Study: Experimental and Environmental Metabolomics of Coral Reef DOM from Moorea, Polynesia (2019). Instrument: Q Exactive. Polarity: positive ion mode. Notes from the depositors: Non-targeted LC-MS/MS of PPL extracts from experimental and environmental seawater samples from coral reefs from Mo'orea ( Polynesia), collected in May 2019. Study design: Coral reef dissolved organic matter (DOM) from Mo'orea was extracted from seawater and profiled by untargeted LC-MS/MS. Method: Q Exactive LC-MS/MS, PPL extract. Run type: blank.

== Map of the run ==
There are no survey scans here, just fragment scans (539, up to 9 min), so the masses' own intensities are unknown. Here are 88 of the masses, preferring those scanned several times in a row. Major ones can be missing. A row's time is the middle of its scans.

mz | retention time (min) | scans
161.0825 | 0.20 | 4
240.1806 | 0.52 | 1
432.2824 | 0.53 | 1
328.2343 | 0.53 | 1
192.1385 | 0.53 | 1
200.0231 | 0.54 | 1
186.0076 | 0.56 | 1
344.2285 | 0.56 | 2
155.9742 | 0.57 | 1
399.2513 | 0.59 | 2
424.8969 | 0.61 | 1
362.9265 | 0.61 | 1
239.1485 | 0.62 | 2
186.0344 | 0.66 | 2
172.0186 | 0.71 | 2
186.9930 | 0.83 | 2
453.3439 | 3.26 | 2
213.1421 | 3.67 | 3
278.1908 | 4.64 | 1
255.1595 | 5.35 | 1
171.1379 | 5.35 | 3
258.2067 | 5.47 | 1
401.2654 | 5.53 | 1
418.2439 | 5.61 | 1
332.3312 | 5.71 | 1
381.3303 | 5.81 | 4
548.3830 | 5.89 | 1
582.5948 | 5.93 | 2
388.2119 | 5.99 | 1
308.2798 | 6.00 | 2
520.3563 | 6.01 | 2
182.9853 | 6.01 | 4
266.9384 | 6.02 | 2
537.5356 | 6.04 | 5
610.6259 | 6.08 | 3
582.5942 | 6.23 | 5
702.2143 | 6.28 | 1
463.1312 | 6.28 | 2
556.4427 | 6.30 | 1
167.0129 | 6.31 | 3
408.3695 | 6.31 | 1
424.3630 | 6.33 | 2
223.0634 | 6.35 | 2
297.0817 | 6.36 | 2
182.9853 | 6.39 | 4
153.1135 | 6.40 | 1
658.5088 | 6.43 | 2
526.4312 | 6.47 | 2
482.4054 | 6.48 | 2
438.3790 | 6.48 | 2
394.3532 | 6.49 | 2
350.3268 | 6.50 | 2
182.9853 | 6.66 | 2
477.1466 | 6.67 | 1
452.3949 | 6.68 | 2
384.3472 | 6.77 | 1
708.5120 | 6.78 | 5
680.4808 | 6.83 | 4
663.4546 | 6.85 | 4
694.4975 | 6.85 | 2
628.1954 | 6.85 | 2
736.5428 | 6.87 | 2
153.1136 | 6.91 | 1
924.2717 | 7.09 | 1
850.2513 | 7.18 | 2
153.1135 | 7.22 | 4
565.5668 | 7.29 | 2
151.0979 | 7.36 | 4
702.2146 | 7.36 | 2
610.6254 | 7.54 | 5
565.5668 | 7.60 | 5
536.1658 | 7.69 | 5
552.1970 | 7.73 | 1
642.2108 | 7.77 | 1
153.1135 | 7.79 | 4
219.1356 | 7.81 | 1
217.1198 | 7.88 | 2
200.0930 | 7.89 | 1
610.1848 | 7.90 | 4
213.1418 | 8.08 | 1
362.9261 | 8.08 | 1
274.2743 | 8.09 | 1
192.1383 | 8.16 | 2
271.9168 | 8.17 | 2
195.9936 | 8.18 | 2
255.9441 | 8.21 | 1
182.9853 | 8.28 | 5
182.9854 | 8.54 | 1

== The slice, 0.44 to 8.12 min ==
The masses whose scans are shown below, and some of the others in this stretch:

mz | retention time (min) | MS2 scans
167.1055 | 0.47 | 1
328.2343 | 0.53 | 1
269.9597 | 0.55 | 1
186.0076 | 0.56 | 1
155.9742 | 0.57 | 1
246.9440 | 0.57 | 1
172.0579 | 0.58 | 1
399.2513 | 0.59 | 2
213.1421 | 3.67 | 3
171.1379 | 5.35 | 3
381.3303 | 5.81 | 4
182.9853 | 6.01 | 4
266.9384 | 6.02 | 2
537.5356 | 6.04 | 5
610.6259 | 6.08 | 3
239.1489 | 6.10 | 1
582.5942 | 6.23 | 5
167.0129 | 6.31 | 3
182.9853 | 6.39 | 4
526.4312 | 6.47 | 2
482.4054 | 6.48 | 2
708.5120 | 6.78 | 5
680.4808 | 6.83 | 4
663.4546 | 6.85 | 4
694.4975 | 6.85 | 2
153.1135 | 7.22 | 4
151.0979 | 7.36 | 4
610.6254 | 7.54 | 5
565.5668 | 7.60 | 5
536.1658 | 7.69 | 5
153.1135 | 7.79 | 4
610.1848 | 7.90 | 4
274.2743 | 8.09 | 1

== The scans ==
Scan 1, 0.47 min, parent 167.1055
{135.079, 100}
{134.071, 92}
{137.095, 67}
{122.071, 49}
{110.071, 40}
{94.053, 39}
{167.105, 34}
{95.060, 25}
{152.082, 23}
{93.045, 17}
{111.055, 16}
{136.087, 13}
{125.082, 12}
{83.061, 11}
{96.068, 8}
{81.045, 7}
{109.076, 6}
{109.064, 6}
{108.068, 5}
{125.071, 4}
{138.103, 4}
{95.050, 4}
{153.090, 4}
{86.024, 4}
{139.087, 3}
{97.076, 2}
Precursor loses CH2O to 137.095, CH4O to 135.079. Fragments with one fitting formula: 136.087 C7H10N3+, 125.082 C5H9N4+, 122.071 C6H8N3+, 111.055 C5H7N2O+, 109.076 C6H9N2+, 95.060 C5H7N2+, 93.045 C5H5N2+.

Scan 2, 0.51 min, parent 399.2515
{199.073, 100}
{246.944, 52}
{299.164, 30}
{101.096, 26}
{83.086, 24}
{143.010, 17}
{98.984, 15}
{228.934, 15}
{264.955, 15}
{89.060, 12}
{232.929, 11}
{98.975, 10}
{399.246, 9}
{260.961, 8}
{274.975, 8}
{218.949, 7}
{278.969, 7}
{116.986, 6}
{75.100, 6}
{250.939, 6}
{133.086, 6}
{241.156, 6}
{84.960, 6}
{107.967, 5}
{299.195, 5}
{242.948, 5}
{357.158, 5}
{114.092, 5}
[M+H]+ of C18H39O7P; best candidate, uncertain: Tri(butoxyethyl)phosphate, CCCCOCCOP(=O)(OCCOCCCC)OCCOCCCC. Likely class: Organic phosphoric acids and derivatives.
Ranked candidates for C18H39O7P [M+H]+:
58% Tri(butoxyethyl)phosphate, CCCCOCCOP(=O)(OCCOCCCC)OCCOCCCC
4% tris[1-(2-methylpropoxy)ethyl] phosphate, CC(C)COC(C)OP(=O)(OC(C)OCC(C)C)OC(C)OCC(C)C
38% other
Assigned peaks:
299.164: C12H28O6P+
241.156: C10H26O4P+
199.073: C6H16O5P+
143.010: C2H8O5P+
133.086: C6H13O3+
101.096: C6H13O+
98.984: H4O4P+
89.060: C4H9O2+
83.086: C6H11+

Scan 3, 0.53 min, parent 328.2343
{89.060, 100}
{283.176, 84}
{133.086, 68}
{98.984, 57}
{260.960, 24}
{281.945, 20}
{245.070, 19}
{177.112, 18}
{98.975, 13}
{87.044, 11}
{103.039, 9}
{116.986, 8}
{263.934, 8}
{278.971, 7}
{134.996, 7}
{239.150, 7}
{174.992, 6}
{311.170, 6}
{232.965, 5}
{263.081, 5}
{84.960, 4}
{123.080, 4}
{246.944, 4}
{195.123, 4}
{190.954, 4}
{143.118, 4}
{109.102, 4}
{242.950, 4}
Best ion formula, uncertain: C14H34NO7+.
Ranked candidates for C14H30O7 [M+NH4]+:
51% CCOCCOCCOCCOCCOCCOCCO
49% other
Assigned peaks:
283.176: C12H27O7+
239.150: C10H23O6+
195.123: C8H19O5+
177.112: C8H17O4+
133.086: C6H13O3+
123.080: C8H11O+
103.039: C4H7O3+
89.060: C4H9O2+
87.044: C4H7O2+

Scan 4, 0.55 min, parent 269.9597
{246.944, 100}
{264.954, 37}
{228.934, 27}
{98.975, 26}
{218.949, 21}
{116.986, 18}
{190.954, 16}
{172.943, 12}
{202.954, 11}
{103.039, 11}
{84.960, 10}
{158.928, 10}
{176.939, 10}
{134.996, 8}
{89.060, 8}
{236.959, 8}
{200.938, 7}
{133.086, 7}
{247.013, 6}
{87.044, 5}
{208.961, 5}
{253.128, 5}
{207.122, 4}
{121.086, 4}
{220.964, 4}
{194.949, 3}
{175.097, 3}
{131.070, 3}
Likely inorganic or metal-containing ion.

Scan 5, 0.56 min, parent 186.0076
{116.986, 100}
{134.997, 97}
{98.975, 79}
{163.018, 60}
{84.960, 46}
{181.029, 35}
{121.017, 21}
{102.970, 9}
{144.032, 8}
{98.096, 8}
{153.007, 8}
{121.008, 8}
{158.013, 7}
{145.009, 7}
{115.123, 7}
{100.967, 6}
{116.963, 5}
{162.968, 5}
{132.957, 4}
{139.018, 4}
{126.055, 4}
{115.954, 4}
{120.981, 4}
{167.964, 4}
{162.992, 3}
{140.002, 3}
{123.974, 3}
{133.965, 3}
Probably not a sample metabolite as such: calcium adduct ion, CaC6H7N2ONa+.

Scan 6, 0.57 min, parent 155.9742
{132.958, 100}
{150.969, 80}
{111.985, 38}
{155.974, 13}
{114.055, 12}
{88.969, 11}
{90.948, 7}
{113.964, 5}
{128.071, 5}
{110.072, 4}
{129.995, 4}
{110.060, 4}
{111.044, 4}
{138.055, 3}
Likely inorganic or metal-containing ion.

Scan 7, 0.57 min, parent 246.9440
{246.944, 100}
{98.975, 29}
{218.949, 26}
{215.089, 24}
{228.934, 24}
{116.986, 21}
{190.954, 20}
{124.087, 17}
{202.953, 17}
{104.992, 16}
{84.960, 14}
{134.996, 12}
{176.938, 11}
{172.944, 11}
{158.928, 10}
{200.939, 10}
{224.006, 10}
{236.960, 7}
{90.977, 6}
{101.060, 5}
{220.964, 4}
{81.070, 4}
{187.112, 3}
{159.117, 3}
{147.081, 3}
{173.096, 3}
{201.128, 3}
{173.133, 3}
Likely inorganic or metal-containing ion.

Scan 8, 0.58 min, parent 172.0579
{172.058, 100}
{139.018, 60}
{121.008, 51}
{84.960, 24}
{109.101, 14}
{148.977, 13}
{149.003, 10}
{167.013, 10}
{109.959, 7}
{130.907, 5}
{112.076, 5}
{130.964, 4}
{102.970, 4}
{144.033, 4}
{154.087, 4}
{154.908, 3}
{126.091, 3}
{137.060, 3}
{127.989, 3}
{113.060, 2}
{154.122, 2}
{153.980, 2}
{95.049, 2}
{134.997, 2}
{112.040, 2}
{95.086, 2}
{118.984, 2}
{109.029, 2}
Not annotated.

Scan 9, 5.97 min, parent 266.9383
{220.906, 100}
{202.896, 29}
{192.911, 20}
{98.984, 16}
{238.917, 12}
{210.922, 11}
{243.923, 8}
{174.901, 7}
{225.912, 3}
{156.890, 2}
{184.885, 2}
Likely inorganic or metal-containing ion.

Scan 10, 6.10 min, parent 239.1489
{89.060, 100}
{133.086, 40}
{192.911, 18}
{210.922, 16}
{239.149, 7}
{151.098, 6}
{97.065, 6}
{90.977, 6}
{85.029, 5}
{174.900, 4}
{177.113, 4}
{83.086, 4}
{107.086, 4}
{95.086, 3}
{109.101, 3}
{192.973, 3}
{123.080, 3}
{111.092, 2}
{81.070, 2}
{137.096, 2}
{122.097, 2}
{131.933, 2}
Likely pentaethylene glycol, OCCOCCOCCOCCOCCO (C10H22O6, [M+H]+). Likely class: Organooxygen compounds.
Ranked candidates for C10H22O6 [M+H]+:
87% pentaethylene glycol, OCCOCCOCCOCCOCCO
13% other
Assigned peaks:
239.149: C10H23O6+ (precursor)
177.113: C8H17O4+ from *CCOCCOCCOCCO
151.098: C6H15O4+ from *OCCOCCOCCO
133.086: C6H13O3+ from *CCOCCOCCO
97.065: C6H9O+
89.060: C4H9O2+ from *CCOCCO
85.029: C4H5O2+

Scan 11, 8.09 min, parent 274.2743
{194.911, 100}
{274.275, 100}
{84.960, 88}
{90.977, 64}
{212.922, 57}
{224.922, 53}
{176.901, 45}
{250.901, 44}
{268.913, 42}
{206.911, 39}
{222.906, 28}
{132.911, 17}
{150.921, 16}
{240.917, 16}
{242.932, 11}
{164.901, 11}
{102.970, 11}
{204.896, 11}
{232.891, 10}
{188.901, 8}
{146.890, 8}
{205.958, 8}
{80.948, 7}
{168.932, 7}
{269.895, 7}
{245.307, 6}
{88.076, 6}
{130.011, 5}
Likely inorganic or metal-containing ion.

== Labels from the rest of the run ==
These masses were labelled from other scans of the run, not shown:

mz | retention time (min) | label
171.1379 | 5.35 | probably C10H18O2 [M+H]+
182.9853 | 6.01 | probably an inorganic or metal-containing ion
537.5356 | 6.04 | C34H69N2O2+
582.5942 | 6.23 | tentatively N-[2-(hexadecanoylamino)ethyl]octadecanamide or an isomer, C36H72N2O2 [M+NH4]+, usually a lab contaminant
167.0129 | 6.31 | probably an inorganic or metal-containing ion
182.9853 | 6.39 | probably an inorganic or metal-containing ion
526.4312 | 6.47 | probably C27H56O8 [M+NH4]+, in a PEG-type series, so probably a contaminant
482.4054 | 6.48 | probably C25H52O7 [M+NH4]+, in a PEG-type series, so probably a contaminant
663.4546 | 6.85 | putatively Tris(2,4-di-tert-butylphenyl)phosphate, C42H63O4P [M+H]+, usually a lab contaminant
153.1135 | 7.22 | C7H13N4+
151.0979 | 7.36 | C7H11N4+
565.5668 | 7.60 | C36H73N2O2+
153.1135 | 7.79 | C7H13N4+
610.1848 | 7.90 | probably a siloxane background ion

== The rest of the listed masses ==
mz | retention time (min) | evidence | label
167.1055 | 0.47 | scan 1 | unlabelled
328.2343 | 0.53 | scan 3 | tentatively C14H34NO7+
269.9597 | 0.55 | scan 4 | probably an inorganic or metal-containing ion
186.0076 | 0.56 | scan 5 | probably a calcium adduct ion
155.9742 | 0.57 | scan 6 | probably an inorganic or metal-containing ion
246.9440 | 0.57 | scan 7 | probably an inorganic or metal-containing ion
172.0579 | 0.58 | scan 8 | unlabelled
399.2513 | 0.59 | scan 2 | tentatively Tri(butoxyethyl)phosphate, C18H39O7P [M+H]+, usually a lab contaminant
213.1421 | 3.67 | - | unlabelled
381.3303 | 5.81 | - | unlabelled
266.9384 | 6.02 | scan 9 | probably an inorganic or metal-containing ion
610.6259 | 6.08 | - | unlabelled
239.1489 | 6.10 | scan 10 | likely pentaethylene glycol, C10H22O6 [M+H]+, usually a lab contaminant
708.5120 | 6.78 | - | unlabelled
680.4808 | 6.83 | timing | probably [M+NH4]+ of the molecule that gives 663.4546 (putatively Tris(2,4-di-tert-butylphenyl)phosphate), usually a lab contaminant
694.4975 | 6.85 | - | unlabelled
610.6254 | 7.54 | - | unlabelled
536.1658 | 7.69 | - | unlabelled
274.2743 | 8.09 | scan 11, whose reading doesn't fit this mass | unlabelled

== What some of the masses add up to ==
- At 6.85 min, 2 masses probably come from one molecule, putatively Tris(2,4-di-tert-butylphenyl)phosphate (C42H63O4P), usually a lab contaminant: 663.4546 [M+H]+ and 680.4808 [M+NH4]+.